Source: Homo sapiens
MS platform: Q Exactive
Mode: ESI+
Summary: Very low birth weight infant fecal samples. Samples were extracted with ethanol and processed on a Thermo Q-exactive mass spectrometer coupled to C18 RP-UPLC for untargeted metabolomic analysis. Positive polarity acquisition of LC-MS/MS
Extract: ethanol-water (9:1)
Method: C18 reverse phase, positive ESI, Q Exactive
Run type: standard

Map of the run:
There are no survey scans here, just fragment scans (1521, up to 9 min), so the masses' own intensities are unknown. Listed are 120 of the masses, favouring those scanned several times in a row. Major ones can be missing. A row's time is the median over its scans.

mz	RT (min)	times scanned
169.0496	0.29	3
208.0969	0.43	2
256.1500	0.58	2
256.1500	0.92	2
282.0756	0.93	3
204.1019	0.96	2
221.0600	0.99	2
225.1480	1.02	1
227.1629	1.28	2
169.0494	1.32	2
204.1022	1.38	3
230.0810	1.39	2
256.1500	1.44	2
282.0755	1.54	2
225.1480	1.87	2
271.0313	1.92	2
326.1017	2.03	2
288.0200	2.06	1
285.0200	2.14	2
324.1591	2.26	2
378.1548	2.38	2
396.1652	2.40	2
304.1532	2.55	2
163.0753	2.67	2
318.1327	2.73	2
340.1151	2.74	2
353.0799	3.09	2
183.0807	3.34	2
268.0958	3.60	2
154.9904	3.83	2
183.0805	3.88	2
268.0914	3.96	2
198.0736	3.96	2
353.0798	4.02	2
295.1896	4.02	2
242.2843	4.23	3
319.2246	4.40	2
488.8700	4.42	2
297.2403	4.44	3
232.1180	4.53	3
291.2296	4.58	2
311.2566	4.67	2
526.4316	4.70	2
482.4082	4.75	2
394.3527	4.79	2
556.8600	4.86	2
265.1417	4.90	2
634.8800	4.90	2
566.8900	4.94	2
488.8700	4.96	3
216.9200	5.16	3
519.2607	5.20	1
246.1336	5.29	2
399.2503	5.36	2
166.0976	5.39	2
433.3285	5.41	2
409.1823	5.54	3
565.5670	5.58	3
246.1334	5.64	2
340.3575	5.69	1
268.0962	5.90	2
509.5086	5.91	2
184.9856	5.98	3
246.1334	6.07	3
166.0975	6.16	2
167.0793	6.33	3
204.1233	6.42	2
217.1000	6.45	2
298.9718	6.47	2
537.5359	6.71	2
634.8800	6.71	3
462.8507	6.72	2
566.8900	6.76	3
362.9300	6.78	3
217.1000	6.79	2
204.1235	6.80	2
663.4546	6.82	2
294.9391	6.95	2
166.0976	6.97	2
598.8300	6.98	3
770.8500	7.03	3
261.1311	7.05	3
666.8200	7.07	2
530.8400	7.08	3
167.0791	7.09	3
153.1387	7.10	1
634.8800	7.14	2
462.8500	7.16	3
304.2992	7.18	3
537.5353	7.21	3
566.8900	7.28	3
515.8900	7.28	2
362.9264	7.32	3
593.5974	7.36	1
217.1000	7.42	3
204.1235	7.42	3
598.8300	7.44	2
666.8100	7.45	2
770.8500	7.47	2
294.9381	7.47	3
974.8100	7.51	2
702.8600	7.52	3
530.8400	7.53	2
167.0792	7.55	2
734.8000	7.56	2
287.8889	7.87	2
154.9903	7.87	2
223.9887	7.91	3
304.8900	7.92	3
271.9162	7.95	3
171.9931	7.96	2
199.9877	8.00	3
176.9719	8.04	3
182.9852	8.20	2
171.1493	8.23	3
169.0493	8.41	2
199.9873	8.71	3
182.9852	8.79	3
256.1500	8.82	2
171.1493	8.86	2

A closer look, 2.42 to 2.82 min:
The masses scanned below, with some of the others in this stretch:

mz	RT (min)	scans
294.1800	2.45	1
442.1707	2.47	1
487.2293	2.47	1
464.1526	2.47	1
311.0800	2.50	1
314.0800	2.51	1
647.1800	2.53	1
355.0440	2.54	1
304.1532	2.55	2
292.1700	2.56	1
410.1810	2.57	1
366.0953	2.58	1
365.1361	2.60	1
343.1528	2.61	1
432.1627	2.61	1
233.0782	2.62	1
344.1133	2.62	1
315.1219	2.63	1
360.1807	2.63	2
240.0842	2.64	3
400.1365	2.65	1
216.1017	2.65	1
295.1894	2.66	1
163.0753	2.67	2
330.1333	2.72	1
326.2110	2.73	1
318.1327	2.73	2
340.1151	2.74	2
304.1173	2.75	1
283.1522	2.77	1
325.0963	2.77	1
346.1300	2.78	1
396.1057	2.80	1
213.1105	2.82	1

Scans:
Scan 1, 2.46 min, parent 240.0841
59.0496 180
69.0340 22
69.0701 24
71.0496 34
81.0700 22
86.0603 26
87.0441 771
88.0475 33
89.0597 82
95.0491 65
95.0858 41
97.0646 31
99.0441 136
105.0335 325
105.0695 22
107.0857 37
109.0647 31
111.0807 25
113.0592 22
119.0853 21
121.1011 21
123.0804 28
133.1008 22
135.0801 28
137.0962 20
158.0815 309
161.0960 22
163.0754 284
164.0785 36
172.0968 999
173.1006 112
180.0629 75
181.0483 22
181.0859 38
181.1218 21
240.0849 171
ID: C9H15NNaO5+; most likely C9H15NO5 as [M+Na]+. No structure assigned. This ion alone may not settle the call. Confidence 0.75.
Fragment ions:
- m/z 240.0849 C9H15NNaO5+ precursor
- m/z 180.0629 C7H11NNaO3+ (C2H4O2 lost)
- m/z 172.0968 C8H14NO3+ (CHNaO2 lost)
- m/z 158.0815 C7H12NO3+ (C2H3NaO2 lost)
- m/z 105.0335 C7H5O+
- m/z 99.0441 C5H7O2+
- m/z 95.0858 C7H11+
- m/z 95.0491 C6H7O+
- m/z 89.0597 C4H9O2+
- m/z 87.0441 C4H7O2+
- m/z 59.0496 C3H7O+

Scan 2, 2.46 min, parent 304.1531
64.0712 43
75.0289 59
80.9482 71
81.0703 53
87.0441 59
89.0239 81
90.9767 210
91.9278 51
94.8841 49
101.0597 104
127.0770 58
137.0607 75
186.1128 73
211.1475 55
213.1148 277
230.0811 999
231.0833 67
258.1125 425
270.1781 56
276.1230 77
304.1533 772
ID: C17H22NO4+; most likely C17H21NO4 as [M+H]+. No structure assigned. Confidence 0.81.
Fragment ions:
- m/z 304.1533 C17H22NO4+ precursor
- m/z 276.1230 C15H18NO4+ (C2H4 lost)
- m/z 258.1125 C15H16NO3+ (C2H6O lost)
- m/z 230.0811 C13H12NO3+ (C4H10O lost)
- m/z 213.1148 C14H15NO+•
- m/z 211.1475 C16H19+ (CH3NO4 lost)
- m/z 186.1128 C9H16NO3+
- m/z 137.0607 C8H9O2+
- m/z 101.0597 C5H9O2+
- m/z 89.0239 C3H5O3+
- m/z 87.0441 C4H7O2+
- m/z 81.0703 C6H9+

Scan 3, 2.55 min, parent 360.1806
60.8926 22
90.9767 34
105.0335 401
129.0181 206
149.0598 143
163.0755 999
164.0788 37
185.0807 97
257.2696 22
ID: C20H26NO5+; most likely C20H22O5 as [M+NH4]+. No structure assigned. Confidence 0.95. Class: Benzene and substituted derivatives.
Fragment ions:
- m/z 185.0807 C9H13O4+
- m/z 163.0755 C10H11O2+
- m/z 149.0598 C9H9O2+
- m/z 129.0181 C5H5O4+
- m/z 105.0335 C7H5O+

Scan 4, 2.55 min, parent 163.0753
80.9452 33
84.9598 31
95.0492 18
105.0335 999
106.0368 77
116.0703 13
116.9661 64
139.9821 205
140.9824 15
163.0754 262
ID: Composition C10H11O2+; not identified further. Possibly formed in the source. Confidence 1.00.
Fragment ions:
- m/z 163.0754 C10H11O2+ precursor
- m/z 105.0335 C7H5O+ (C3H6O lost)

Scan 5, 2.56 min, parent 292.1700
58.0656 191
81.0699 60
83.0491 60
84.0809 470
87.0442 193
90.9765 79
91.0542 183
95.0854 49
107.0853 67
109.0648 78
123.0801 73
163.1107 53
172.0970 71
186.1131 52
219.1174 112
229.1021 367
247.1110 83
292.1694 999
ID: C20H22NO+; most likely C20H21NO as [M+H]+. No structure assigned. Confidence 0.86.
Fragment ions:
- m/z 292.1694 C20H22NO+ precursor
- m/z 247.1110 C18H15O+ (C2H7N lost)
- m/z 229.1021 C18H13+
- m/z 219.1174 C17H15+ (C3H7NO lost)
- m/z 163.1107 C11H15O+
- m/z 123.0801 C8H11O+
- m/z 109.0648 C7H9O+
- m/z 107.0853 C8H11+
- m/z 95.0854 C7H11+
- m/z 91.0542 C7H7+
- m/z 84.0809 C5H10N+
- m/z 83.0491 C5H7O+
- m/z 81.0699 C6H9+
- m/z 58.0656 C3H8N+

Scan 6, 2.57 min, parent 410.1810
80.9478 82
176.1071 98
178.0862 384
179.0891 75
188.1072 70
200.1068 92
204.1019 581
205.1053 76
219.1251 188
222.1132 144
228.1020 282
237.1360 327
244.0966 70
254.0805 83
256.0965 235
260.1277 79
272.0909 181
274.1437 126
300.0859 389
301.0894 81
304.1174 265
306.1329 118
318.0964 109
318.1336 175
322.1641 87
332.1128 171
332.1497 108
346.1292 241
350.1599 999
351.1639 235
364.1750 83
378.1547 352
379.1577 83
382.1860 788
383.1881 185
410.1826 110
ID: C20H28NO8+; most likely C20H27NO8 as [M+H]+. No structure assigned. Confidence 0.84.
Fragment ions:
- m/z 410.1826 C20H28NO8+ precursor
- m/z 382.1860 C19H28NO7+ (CO lost)
- m/z 378.1547 C19H24NO7+ (CH4O lost)
- m/z 364.1750 C19H26NO6+ (CH2O2 lost)
- m/z 350.1599 C18H24NO6+ (C2H4O2 lost)
- m/z 346.1292 C18H20NO6+
- m/z 332.1497 C18H22NO5+ (C2H6O3 lost)
- m/z 332.1128 C17H18NO6+
- m/z 322.1641 C17H24NO5+ (C3H4O3 lost)
- m/z 318.1336 C17H20NO5+ (C3H8O3 lost)
- m/z 306.1329 C16H20NO5+
- m/z 304.1174 C16H18NO5+
- m/z 300.0859 C13H16O8+•
- m/z 274.1437 C16H20NO3+
- m/z 272.0909 C12H16O7+•
- m/z 260.1277 C15H18NO3+
- m/z 244.0966 C14H14NO3+
- m/z 237.1360 C13H19NO3+•
- m/z 228.1020 C14H14NO2+
- m/z 222.1132 C12H16NO3+
- m/z 219.1251 C13H17NO2+•
- m/z 204.1019 C12H14NO2+
- m/z 200.1068 C13H14NO+
- m/z 188.1072 C12H14NO+
- m/z 178.0862 C10H12NO2+
- m/z 176.1071 C11H14NO+

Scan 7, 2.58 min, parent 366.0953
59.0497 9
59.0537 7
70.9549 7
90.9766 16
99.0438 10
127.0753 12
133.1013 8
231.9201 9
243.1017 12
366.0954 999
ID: Best ion formula, uncertain: C18H17NNaO6+. This ion alone may not settle the call. Confidence 0.69.
Fragment ions:
- m/z 366.0954 C18H17NNaO6+ precursor
- m/z 243.1017 C15H15O3+
- m/z 133.1013 C10H13+
- m/z 127.0753 C7H11O2+
- m/z 99.0438 C5H7O2+
- m/z 59.0497 C3H7O+

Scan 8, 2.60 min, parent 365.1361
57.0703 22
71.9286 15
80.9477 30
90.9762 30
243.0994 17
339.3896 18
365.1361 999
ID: Best ion formula, uncertain: C20H22NaO5+. This ion alone may not settle the call.

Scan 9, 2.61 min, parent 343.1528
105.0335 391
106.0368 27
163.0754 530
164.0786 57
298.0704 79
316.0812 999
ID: Best ion formula, uncertain: C20H23O5+. Much of the strong signal is not assigned to this ion.

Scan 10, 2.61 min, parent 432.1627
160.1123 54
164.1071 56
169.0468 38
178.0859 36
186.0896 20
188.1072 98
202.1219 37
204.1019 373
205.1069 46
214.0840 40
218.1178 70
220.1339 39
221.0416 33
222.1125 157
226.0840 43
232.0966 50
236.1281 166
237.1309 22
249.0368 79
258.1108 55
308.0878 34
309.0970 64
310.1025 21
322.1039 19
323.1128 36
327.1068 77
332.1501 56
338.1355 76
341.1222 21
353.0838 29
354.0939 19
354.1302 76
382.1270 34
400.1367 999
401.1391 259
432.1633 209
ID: Appears at about the same time as scan 6, and the two masses fit one molecule, C20H27NO8, as [M+H]+ there and [M+Na]+ here. So this ion is probably C20H27NNaO8+.
Fragment ions:
- m/z 432.1633 C20H27NNaO8+ precursor
- m/z 400.1367 C19H23NNaO7+ (CH4O lost)
- m/z 354.1302 C18H21NNaO5+ (C2H6O3 lost)
- m/z 338.1355 C18H21NNaO4+ (C2H6O4 lost)
- m/z 332.1501 C18H22NO5+
- m/z 309.0970 C15H17O7+
- m/z 249.0368 C10H10NaO6+
- m/z 236.1281 C13H18NO3+
- m/z 232.0966 C13H14NO3+
- m/z 226.0840 C12H13NNaO2+
- m/z 222.1125 C12H16NO3+
- m/z 218.1178 C13H16NO2+
- m/z 214.0840 C11H13NNaO2+
- m/z 204.1019 C12H14NO2+
- m/z 188.1072 C12H14NO+
- m/z 164.1071 C10H14NO+
- m/z 160.1123 C11H14N+

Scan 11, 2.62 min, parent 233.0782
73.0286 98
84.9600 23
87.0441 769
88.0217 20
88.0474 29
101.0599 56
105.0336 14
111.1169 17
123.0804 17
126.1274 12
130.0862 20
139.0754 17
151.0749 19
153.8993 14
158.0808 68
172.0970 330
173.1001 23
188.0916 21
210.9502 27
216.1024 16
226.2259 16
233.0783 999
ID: C11H14NaO4+; most likely C11H14O4 as [M+Na]+. No structure assigned. This scan alone may not settle the call. Confidence 0.75.
Ranked candidates for C11H14O4 [M+Na]+:
- COc1ccc(CCC(=O)O)cc1OC 12%
- other 88%
Fragment ions:
- m/z 233.0783 C11H14NaO4+ precursor
- m/z 101.0599 C5H9O2+
- m/z 87.0441 C4H7O2+
- m/z 73.0286 C3H5O2+

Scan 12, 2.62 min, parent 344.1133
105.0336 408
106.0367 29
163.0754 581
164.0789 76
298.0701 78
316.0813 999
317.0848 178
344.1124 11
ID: C18H18NO6+; most likely C18H17NO6 as [M+H]+. No structure assigned. This scan alone may not settle the call. Confidence 0.72.
Fragment ions:
- m/z 344.1124 C18H18NO6+ precursor
- m/z 316.0813 C16H14NO6+ (C2H4 lost)
- m/z 298.0701 C16H12NO5+ (C2H6O lost)
- m/z 163.0754 C10H11O2+
- m/z 105.0336 C7H5O+

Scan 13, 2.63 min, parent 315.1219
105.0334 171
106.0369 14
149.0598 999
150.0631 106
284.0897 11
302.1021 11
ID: Likely Diethylene glycol dibenzoate, O=C(OCCOCCOC(=O)c1ccccc1)c1ccccc1 (C18H18O5, [M+H]+). Confidence 0.84.
Ranked candidates for C18H18O5 [M+H]+:
- Diethylene glycol dibenzoate, O=C(OCCOCCOC(=O)c1ccccc1)c1ccccc1 84%
- other 16%
Fragment ions:
- m/z 149.0598 C9H9O2+ (piece *CCOC(=O)c1ccccc1)
- m/z 105.0334 C7H5O+ benzoyl

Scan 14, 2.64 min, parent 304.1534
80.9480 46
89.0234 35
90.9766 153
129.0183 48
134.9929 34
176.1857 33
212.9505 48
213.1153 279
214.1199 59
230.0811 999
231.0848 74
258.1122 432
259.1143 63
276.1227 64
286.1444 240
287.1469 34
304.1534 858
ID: C17H22NO4+; most likely C17H21NO4 as [M+H]+. No structure assigned. Confidence 0.84.
Fragment ions:
- m/z 304.1534 C17H22NO4+ precursor
- m/z 286.1444 C17H20NO3+ (H2O lost)
- m/z 276.1227 C15H18NO4+ (C2H4 lost)
- m/z 258.1122 C15H16NO3+ (C2H6O lost)
- m/z 230.0811 C13H12NO3+ (C4H10O lost)
- m/z 213.1153 C14H15NO+•
- m/z 129.0183 C5H5O4+

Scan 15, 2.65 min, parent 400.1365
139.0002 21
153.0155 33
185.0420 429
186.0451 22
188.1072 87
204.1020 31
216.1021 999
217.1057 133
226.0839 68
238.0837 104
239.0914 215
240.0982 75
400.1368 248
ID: C19H23NNaO7+; most likely C19H23NO7 as [M+Na]+. No structure assigned. Confidence 0.85.
Fragment ions:
- m/z 400.1368 C19H23NNaO7+ precursor
- m/z 240.0982 C13H15NNaO2+
- m/z 239.0914 C12H15O5+
- m/z 238.0837 C13H13NNaO2+
- m/z 226.0839 C12H13NNaO2+
- m/z 216.1021 C13H14NO2+
- m/z 188.1072 C12H14NO+
- m/z 185.0420 C6H10NaO5+

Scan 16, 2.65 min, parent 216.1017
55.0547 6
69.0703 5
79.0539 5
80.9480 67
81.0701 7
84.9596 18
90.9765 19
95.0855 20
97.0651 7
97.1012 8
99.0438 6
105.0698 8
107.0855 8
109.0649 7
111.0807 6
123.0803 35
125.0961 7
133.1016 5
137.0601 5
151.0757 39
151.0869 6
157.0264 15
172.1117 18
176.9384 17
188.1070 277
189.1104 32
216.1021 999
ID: C13H14NO2+; most likely C13H13NO2 as [M+H]+. No structure assigned. Confidence 0.75.
Fragment ions:
- m/z 216.1021 C13H14NO2+ precursor
- m/z 188.1070 C12H14NO+ (CO lost)
- m/z 172.1117 C12H14N+ (CO2 lost)
- m/z 151.0757 C9H11O2+ (C4H3N lost)
- m/z 123.0803 C8H11O+ (C5H3NO lost)
- m/z 95.0855 C7H11+

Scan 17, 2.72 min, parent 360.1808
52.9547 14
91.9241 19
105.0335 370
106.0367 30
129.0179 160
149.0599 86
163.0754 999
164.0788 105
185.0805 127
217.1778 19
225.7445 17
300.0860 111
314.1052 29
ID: C20H26NO5+; most likely C20H22O5 as [M+NH4]+. No structure assigned. Confidence 0.94. Class: Benzene and substituted derivatives.
Fragment ions:
- m/z 185.0805 C9H13O4+
- m/z 163.0754 C10H11O2+
- m/z 149.0599 C9H9O2+
- m/z 129.0179 C5H5O4+
- m/z 105.0335 C7H5O+

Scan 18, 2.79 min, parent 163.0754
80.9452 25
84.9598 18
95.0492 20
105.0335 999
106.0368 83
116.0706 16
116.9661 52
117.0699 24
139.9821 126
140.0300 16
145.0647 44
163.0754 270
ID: Composition C10H11O2+; not identified further. Possibly formed in the source. Confidence 1.00.
Fragment ions:
- m/z 163.0754 C10H11O2+ precursor
- m/z 145.0647 C10H9O+ (H2O lost)
- m/z 105.0335 C7H5O+ (C3H6O lost)

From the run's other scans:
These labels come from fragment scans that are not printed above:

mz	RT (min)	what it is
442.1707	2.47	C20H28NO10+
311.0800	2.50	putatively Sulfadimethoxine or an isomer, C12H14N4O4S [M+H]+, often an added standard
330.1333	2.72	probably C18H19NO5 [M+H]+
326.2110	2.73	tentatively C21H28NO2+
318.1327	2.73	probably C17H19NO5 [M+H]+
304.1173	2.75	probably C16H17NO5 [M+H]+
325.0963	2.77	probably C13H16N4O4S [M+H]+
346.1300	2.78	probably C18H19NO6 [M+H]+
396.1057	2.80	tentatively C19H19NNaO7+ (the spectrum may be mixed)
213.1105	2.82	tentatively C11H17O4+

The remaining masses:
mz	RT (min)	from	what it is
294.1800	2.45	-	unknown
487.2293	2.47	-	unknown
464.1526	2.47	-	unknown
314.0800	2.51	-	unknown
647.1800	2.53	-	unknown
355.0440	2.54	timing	probably [M+2Na-H]+ of the molecule that gives 311.0800 (putatively Sulfadimethoxine or an isomer), often an added standard
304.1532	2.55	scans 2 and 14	probably C17H21NO4 [M+H]+
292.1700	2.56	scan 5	probably C20H21NO [M+H]+
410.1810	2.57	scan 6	probably C20H27NO8 [M+H]+
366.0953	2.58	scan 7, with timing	probably [M+Na]+ of the molecule that gives 344.1133 (C18H17NO6)
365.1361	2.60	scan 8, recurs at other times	tentatively C20H22NaO5+ (perhaps background, or a peak's tail)
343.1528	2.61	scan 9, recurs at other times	tentatively C20H23O5+ (the spectrum may be mixed) (perhaps background, or a peak's tail)
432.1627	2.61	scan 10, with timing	probably [M+Na]+ of the molecule that gives 410.1810 (C20H27NO8)
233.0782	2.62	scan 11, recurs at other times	probably C11H14O4 [M+Na]+ (perhaps background, or a peak's tail)
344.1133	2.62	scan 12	probably C18H17NO6 [M+H]+
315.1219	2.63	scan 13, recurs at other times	likely Diethylene glycol dibenzoate, C18H18O5 [M+H]+, usually a lab contaminant (perhaps background, or a peak's tail)
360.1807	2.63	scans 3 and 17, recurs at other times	probably C20H22O5 [M+NH4]+ (perhaps background, or a peak's tail)
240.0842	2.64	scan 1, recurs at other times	probably C9H15NO5 [M+Na]+ (perhaps background, or a peak's tail)
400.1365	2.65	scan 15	probably C19H23NO7 [M+Na]+
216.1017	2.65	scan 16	probably C13H13NO2 [M+H]+
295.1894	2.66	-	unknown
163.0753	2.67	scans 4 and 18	C10H11O2+
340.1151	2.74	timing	probably [M+Na]+ of the molecule that gives 318.1327 (C17H19NO5)
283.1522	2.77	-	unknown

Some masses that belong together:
- At 2.50 min, 2 masses probably come from one molecule, putatively Sulfadimethoxine or an isomer (C12H14N4O4S), often an added standard: 311.0800 [M+H]+ and 355.0440 [M+2Na-H]+.
- At 2.57 min, 2 masses probably come from one molecule, C20H27NO8: 410.1810 [M+H]+ and 432.1627 [M+Na]+.
- At 2.62 min, 2 masses probably come from one molecule, C18H17NO6: 344.1133 [M+H]+ and 366.0953 [M+Na]+.
- At 2.73 min, 2 masses probably come from one molecule, C17H19NO5: 318.1327 [M+H]+ and 340.1151 [M+Na]+.